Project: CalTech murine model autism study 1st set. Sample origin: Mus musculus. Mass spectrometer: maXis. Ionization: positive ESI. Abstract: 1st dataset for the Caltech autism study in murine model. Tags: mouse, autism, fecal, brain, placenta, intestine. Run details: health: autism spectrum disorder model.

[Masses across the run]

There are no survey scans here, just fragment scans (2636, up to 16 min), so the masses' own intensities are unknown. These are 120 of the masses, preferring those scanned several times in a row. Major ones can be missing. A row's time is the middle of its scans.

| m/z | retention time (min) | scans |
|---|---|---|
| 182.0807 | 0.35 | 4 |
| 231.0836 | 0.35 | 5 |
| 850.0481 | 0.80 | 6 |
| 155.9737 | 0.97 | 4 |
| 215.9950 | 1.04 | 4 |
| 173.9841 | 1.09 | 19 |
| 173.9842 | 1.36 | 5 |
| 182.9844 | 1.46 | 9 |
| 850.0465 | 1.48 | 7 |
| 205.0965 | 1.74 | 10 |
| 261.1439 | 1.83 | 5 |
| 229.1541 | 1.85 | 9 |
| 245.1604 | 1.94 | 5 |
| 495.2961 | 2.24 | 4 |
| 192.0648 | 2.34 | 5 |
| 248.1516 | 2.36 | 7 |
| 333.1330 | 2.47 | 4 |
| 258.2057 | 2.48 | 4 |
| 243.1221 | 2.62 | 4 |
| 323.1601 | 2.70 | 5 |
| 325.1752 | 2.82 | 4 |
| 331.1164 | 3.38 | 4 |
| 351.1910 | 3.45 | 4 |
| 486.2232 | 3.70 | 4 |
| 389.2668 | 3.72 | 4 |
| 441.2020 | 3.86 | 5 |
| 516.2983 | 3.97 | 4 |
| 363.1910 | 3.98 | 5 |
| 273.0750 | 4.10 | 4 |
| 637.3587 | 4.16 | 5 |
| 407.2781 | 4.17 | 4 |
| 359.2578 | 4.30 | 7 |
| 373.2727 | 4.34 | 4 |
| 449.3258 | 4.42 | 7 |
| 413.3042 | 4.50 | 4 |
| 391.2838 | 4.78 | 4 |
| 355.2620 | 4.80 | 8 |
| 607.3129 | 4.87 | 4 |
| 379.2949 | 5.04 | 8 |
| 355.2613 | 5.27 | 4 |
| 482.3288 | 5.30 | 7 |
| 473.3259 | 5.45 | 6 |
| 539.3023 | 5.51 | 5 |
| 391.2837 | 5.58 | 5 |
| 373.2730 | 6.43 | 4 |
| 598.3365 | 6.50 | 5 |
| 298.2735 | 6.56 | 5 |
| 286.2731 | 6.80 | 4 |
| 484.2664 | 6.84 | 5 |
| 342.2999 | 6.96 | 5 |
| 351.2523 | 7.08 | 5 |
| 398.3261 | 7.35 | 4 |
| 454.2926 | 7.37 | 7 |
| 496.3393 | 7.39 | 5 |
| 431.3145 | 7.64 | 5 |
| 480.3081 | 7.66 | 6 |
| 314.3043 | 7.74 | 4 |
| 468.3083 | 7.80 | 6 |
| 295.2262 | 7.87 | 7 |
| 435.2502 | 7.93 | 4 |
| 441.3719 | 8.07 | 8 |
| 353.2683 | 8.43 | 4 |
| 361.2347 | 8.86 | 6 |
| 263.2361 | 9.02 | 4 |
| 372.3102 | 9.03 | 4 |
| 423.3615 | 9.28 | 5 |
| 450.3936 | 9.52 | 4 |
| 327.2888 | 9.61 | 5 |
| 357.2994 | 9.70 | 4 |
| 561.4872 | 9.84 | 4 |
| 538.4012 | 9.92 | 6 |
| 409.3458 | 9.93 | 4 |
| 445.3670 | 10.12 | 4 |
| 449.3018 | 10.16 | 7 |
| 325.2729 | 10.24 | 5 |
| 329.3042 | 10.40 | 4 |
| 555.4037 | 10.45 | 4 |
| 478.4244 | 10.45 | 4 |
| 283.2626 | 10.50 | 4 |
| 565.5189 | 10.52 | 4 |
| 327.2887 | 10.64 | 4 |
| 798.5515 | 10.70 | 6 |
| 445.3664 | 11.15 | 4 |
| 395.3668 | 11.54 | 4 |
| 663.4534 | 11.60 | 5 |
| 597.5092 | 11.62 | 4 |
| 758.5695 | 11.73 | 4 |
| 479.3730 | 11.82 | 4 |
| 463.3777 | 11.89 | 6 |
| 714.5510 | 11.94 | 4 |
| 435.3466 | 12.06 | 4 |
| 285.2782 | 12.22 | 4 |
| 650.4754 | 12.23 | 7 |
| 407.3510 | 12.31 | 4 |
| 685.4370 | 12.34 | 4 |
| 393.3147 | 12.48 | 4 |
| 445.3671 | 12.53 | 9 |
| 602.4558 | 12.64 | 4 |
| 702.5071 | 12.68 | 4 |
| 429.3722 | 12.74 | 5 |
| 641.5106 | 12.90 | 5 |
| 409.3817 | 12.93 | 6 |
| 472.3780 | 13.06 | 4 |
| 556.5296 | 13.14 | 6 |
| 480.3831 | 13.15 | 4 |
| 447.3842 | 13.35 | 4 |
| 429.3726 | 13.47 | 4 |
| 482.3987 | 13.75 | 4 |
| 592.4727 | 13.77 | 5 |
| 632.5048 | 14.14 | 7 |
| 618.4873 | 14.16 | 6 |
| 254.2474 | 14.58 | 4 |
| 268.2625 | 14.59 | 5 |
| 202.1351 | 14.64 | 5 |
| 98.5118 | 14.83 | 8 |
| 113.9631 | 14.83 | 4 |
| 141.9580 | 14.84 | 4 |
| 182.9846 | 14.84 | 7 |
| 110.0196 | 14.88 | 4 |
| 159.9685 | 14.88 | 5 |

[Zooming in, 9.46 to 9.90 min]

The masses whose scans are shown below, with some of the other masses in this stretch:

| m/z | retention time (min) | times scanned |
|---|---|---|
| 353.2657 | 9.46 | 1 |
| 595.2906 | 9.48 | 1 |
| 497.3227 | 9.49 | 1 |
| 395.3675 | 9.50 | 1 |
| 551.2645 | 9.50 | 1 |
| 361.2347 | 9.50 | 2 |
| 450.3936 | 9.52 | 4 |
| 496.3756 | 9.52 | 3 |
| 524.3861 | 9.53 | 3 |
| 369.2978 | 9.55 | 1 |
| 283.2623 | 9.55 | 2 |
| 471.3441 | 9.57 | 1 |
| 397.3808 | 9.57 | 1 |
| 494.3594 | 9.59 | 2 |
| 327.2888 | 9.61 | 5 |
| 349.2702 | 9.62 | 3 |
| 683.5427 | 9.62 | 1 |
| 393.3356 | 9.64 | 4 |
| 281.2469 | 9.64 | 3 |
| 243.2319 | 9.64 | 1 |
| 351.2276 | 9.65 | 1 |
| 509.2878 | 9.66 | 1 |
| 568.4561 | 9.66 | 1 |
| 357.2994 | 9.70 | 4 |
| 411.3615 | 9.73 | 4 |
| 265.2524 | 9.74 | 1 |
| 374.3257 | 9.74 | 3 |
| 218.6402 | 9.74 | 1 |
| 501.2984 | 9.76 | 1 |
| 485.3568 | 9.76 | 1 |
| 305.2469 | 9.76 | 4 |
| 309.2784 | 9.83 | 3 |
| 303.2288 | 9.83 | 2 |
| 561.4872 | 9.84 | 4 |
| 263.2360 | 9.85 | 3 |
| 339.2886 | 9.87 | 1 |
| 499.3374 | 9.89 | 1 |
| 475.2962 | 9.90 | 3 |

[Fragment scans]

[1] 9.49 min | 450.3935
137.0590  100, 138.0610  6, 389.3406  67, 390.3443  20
Formula candidates: C28H52NO3+, score 0.79. Top candidate: [M+H]+ of C28H51NO3. If C28H52NO3+: assigned ions: 389.3406 C26H45O2+, 137.0590 C8H9O2+. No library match.

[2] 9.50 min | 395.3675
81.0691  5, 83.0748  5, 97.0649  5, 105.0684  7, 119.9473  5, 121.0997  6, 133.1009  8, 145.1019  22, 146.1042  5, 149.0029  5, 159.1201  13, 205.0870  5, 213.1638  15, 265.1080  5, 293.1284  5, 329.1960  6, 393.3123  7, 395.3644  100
Best ion formula, uncertain: C29H47+. This scan alone may not settle the call.

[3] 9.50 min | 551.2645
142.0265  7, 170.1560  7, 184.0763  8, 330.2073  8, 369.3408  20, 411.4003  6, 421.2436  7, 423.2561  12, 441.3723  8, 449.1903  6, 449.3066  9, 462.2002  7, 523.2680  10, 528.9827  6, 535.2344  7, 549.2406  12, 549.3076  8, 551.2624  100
Neutral losses: CO to 523.2680. No formula scored well. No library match.

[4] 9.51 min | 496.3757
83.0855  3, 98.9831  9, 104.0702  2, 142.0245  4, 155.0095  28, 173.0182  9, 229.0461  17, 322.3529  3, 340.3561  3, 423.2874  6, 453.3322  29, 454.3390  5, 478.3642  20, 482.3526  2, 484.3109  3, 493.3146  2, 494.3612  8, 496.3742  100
Best ion formula, uncertain: C25H55NO6P+.
Peaks:
83.0855 C6H11+
98.9831 H4O4P+
104.0702 C4H10NO2+
155.0095 C3H8O5P+
340.3561 C22H46NO+
423.2874 C21H44O6P+ (loss of C4H11N)
453.3322 C23H50O6P+ (loss of C2H5N)
478.3642 C25H53NO5P+ (loss of H2O)
496.3742 precursor

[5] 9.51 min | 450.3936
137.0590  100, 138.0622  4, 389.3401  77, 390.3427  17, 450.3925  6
Formula candidates: C28H52NO3+, score 0.86. Top candidate: [M+H]+ of C28H51NO3. If C28H52NO3+: peaks explained: 389.3401 C26H45O2+, 137.0590 C8H9O2+. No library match.

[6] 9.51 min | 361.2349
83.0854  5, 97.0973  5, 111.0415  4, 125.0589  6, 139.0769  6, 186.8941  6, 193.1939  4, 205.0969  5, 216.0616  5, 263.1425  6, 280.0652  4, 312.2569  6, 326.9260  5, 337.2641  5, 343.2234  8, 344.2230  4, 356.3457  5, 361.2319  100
Best ion formula, uncertain: C20H34NaO4+.

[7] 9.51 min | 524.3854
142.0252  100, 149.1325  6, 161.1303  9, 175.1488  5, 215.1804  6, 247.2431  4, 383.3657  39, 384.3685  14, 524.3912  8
Ion C30H55NO4P+, likely [M+H]+ of C30H54NO4P; structure open. Class: Steroids and steroid derivatives. This scan alone may not settle the call.
Structure candidates for C30H54NO4P [M+H]+, most likely first:
CC(C)C(C)CCC(C)C1CCC2C3CC=C4CC(OP(=O)(O)OCCN)CCC4(C)C3CCC12C (in silico), p=11%
something else, p=89%
Peaks:
142.0252 C2H9NO4P+
149.1325 C11H17+
383.3657 C28H47+

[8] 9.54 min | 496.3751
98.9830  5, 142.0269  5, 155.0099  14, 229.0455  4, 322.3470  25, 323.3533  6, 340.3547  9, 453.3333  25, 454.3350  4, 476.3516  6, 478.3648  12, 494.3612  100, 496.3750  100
The ion is C25H55NO6P+.

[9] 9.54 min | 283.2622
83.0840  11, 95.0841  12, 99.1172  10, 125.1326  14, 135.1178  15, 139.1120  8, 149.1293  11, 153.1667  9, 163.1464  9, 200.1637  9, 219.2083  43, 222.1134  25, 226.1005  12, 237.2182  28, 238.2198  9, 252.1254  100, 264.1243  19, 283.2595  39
Best ion formula, uncertain: C18H35O2+. Some main peaks are unassigned, so the spectrum may be mixed.

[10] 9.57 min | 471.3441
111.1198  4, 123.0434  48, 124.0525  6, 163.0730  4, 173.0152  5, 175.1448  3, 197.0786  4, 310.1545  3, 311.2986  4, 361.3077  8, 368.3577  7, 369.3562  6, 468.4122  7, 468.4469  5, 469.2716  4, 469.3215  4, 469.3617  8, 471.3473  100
The ion is C30H47O4+. This scan alone may not settle the call.
Peaks:
123.0434 C7H7O2+
361.3077 C24H41O2+
471.3473 precursor

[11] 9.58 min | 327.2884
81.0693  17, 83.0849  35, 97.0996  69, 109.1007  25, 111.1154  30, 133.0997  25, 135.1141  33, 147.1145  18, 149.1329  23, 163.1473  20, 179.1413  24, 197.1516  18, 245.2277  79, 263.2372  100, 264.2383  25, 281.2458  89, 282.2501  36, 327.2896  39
The ion is C20H39O3+. This scan alone may not settle the call.

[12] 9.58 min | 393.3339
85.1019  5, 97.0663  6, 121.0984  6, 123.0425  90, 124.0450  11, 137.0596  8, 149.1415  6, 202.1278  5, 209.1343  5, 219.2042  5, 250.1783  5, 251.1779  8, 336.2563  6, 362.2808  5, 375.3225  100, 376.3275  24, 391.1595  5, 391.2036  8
Best ion formula, uncertain: C25H45O3+. This scan alone may not settle the call.

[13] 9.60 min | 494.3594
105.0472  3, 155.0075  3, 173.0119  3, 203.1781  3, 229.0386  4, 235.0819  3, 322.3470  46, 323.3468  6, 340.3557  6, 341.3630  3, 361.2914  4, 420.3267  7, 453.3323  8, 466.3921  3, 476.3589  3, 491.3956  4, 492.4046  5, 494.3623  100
No formula scored well. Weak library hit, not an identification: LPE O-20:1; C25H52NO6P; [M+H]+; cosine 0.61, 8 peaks.

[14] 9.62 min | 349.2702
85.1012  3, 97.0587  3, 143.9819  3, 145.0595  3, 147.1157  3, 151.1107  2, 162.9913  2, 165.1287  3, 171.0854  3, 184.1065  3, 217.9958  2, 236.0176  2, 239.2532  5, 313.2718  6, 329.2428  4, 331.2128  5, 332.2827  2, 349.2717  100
The ion is C20H38NaO3+. Another ion of the same compound would help confirm this.

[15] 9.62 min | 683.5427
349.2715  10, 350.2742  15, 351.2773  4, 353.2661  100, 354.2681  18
Best ion formula, uncertain: C38H76NaO8+.

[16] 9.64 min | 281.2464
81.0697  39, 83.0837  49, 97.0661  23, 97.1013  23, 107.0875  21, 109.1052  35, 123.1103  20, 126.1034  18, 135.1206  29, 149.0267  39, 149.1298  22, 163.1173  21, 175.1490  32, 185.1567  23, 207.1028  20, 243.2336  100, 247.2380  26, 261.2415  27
Best ion formula, uncertain: C18H33O2+. Some main peaks are unassigned, so the spectrum may be mixed.

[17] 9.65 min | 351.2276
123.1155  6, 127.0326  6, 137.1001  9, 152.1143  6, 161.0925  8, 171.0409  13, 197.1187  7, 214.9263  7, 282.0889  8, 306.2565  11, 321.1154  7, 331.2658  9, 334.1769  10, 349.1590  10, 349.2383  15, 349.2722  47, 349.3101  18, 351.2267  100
The ion is C22H32NaO2+. Another ion of the same compound would help confirm this.

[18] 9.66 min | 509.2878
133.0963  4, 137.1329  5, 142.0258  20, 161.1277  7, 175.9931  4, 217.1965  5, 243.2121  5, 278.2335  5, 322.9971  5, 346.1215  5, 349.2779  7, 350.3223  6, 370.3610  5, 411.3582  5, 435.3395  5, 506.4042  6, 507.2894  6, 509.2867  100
Fragments with one fitting formula: 133.0963 C5H13N2O2+. No formula scored well. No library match.

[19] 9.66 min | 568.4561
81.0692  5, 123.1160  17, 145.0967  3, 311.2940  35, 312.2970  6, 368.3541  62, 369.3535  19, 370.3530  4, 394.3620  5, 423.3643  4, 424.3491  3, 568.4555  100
Fragments with one fitting formula: 123.1160 C9H15+, 81.0692 C6H9+. No formula scored well. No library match.

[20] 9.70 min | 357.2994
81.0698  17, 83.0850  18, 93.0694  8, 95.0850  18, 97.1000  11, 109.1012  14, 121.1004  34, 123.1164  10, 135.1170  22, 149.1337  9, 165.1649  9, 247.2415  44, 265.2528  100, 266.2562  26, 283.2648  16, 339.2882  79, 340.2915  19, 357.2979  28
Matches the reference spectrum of MG 18:1: C21H40O4, ion [M+H]+. Compound class: monoacylglycerol.
Peaks:
81.0698 C6H9+
83.0850 C6H11+
93.0694 C7H9+
95.0850 C7H11+
97.1000 C7H13+
109.1012 C8H13+
121.1004 C9H13+
123.1164 C9H15+
135.1170 C10H15+
247.2415 C18H31+
265.2528 C18H33O+ (loss of C3H8O3)
339.2882 C21H39O3+ (loss of H2O)
357.2979 precursor

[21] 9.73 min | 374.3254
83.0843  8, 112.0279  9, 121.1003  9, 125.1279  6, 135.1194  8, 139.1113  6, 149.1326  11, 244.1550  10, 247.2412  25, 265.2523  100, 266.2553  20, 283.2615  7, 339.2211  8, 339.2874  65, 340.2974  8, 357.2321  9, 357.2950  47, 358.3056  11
Comes out with scan 20, and the two masses fit one molecule, C21H40O4, as [M+H]+ there and [M+NH4]+ here. Lipid MG 18:1 (C21H40O4, [M+NH4]+); chains and positions are not fixed.
Peaks:
83.0843 C6H11+
121.1003 C9H13+
139.1113 C9H15O+
149.1326 C11H17+
247.2412 C18H31+
265.2523 C18H33O+
283.2615 C18H35O2+ (loss of C3H9NO2)
339.2874 C21H39O3+ (loss of H2O + NH3)

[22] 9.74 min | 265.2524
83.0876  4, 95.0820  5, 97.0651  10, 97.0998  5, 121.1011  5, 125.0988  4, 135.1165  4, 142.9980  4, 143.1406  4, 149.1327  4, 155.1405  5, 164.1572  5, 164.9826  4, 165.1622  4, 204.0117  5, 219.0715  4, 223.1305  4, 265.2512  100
The ion is C18H33O+. May be an in-source fragment.

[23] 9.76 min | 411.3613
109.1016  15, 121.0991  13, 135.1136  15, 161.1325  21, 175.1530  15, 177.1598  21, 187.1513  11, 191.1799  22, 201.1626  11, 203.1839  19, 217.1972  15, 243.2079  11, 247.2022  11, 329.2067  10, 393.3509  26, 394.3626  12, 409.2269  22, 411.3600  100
The ion is C29H47O+.

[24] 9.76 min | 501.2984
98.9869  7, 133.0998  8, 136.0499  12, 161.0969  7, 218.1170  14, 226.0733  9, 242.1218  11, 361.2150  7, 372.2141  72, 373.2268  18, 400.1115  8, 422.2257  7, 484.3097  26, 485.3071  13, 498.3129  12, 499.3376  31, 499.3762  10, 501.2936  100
No formula scored well. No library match.

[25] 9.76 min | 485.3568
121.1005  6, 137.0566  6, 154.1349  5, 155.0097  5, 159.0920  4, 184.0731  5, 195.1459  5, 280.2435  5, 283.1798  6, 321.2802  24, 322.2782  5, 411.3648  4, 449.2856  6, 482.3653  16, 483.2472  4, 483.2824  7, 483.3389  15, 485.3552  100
Fragments with one fitting formula: 121.1005 C9H13+. No formula scored well. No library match.

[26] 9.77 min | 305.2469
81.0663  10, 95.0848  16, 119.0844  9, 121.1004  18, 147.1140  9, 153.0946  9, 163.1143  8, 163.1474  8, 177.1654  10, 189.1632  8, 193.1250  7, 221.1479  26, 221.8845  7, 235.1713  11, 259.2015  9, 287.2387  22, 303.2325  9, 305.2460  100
The ion is C20H33O2+.

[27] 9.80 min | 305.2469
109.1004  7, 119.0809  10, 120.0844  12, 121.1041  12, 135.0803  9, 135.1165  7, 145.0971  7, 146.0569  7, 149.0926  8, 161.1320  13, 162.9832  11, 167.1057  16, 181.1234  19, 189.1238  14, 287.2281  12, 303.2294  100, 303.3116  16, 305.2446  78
Fragments with one fitting formula: 161.1320 C12H17+, 135.1165 C10H15+, 135.0803 C9H11O+, 109.1004 C8H13+. No formula scored well. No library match.

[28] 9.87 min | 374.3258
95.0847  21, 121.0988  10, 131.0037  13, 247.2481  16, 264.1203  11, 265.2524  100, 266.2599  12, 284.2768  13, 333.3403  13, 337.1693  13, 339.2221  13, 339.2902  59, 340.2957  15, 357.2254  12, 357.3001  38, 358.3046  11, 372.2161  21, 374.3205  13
Comes out with scan 20, and together they fit one molecule, C21H40O4, as [M+H]+ there and [M+NH4]+ here. The ion is then C21H44NO4+.

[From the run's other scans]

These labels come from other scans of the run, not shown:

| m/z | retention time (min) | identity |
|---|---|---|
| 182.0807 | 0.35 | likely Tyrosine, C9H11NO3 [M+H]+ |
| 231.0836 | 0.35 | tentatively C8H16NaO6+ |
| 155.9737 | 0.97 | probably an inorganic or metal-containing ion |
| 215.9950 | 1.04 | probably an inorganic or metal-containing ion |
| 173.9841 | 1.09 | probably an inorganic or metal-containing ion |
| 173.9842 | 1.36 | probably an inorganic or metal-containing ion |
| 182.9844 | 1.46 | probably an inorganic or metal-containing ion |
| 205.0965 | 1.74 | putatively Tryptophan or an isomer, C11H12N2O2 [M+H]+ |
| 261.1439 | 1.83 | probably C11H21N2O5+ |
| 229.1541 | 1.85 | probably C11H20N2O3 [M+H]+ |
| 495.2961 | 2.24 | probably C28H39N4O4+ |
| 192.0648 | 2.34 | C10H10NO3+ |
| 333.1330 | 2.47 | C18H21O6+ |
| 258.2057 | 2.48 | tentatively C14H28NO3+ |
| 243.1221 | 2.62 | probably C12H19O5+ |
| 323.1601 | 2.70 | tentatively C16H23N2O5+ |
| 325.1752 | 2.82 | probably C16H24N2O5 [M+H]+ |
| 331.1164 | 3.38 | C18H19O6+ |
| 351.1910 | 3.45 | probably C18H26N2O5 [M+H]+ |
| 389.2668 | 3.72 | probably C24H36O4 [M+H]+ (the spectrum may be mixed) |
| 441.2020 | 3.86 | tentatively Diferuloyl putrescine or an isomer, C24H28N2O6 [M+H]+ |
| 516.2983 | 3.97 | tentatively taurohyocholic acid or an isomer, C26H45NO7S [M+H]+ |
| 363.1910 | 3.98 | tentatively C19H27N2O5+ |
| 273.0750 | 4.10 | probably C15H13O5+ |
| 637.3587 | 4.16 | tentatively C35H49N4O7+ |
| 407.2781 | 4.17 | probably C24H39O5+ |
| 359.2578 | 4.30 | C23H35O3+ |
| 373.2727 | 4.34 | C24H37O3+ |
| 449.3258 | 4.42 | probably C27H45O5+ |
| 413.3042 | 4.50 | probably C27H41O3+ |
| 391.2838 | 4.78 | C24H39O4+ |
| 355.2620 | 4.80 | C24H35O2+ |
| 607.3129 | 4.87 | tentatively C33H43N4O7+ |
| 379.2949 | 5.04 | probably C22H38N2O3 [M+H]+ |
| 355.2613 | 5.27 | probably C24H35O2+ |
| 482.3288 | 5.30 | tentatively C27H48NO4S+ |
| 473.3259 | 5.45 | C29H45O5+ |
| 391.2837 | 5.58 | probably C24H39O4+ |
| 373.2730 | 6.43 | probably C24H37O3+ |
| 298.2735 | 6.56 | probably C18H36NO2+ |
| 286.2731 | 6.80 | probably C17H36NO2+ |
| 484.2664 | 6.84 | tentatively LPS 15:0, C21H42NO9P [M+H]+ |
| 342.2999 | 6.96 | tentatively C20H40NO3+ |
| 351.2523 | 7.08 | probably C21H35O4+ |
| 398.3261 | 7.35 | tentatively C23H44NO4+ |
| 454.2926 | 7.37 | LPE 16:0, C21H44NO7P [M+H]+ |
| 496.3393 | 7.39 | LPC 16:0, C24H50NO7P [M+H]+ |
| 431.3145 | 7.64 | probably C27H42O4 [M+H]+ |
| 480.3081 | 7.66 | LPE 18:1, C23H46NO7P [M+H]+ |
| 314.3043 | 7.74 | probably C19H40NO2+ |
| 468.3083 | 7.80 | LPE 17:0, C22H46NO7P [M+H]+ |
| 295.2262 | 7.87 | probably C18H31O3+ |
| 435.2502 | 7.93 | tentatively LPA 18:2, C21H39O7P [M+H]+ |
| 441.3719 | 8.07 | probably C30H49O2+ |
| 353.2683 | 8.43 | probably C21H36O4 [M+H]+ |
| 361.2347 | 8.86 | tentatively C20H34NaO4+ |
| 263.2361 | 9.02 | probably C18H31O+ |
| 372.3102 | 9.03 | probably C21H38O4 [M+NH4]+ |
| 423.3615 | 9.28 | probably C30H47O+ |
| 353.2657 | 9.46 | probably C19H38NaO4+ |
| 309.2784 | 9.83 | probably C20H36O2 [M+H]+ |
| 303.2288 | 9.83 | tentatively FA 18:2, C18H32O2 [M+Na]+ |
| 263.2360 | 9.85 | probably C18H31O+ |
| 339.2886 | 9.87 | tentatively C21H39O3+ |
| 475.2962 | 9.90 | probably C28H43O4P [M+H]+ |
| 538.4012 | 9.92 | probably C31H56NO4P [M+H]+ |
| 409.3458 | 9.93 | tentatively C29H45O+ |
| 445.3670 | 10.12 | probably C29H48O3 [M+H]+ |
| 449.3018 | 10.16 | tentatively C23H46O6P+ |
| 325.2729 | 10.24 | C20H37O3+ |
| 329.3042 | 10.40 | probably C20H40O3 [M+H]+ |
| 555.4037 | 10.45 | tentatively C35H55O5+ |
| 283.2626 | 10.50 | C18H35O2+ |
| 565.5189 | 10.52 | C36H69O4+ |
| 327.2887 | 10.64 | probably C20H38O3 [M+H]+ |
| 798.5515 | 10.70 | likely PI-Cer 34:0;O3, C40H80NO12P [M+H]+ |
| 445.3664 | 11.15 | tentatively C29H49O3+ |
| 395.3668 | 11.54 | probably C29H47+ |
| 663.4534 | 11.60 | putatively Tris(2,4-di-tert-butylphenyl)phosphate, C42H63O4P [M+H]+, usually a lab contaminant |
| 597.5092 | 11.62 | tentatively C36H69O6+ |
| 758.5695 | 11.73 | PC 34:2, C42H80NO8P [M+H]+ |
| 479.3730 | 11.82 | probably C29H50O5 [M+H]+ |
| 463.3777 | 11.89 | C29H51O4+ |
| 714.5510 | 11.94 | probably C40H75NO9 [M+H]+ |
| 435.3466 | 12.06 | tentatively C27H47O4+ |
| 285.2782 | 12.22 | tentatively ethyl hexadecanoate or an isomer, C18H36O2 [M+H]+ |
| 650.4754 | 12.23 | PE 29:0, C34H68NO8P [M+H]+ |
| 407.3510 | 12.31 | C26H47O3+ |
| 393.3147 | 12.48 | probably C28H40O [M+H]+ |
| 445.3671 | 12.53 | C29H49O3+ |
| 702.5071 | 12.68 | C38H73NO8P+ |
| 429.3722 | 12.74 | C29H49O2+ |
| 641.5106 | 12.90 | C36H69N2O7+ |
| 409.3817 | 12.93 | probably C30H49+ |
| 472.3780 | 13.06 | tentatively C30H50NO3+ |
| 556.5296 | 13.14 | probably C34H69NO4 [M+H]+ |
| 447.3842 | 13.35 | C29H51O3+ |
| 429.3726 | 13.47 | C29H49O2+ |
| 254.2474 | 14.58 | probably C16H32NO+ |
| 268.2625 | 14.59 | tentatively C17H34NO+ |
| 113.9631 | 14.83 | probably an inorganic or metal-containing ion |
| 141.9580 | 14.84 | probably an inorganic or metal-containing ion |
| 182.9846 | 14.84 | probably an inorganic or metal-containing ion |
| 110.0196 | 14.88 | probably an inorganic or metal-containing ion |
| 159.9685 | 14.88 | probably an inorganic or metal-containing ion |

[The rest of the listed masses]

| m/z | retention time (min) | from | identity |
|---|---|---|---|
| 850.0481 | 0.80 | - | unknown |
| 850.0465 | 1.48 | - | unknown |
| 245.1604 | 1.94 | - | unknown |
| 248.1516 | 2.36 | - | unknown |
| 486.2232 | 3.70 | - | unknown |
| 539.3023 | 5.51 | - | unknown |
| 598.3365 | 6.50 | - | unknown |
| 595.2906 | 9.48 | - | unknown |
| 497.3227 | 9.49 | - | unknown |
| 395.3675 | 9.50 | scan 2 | tentatively C29H47+ |
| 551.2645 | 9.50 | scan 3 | unknown |
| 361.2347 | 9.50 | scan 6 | tentatively C20H34NaO4+ |
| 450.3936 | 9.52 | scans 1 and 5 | unknown |
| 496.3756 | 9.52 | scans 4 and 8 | tentatively C25H55NO6P+ |
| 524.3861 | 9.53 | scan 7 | probably C30H54NO4P [M+H]+ |
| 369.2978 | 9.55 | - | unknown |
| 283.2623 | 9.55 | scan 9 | tentatively C18H35O2+ (the spectrum may be mixed) |
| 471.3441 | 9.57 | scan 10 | probably C30H47O4+ |
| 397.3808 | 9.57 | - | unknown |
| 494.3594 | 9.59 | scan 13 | unknown |
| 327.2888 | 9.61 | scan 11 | probably C20H39O3+ |
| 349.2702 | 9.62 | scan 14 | probably C20H38NaO3+ |
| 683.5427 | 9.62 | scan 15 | tentatively C38H76NaO8+ |
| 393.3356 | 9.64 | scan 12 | tentatively C25H45O3+ |
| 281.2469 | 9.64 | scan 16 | tentatively C18H33O2+ (the spectrum may be mixed) |
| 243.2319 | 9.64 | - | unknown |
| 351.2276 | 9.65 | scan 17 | probably C22H32NaO2+ |
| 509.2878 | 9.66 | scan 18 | unknown |
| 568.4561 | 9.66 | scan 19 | unknown |
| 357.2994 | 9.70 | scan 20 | putatively MG 18:1, C21H40O4 [M+H]+ |
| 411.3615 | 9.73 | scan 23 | probably C29H47O+ |
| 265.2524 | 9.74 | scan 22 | probably C18H33O+ |
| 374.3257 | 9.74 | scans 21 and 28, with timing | probably [M+NH4]+ of the molecule that gives 357.2994 (putatively MG 18:1) |
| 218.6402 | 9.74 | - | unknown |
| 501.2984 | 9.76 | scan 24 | unknown |
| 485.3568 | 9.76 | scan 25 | unknown |
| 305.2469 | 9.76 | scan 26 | probably C20H33O2+ |
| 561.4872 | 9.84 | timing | probably [2M+H]+ of the molecule that gives 303.2288 (tentatively FA 18:2) |
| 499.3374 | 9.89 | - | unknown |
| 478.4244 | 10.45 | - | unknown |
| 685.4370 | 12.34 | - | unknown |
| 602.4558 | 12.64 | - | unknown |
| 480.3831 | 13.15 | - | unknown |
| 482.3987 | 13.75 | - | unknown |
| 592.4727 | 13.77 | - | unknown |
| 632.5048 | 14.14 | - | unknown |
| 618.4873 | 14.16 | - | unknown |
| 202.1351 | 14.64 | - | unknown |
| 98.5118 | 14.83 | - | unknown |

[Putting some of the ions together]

- At 9.70 min, 2 masses probably come from one molecule, putatively MG 18:1 (C21H40O4): 357.2994 [M+H]+ and 374.3257 [M+NH4]+.
- At 9.83 min, 2 masses probably come from one molecule, tentatively FA 18:2 (C18H32O2): 303.2288 [M+Na]+ and 561.4872 [2M+H]+.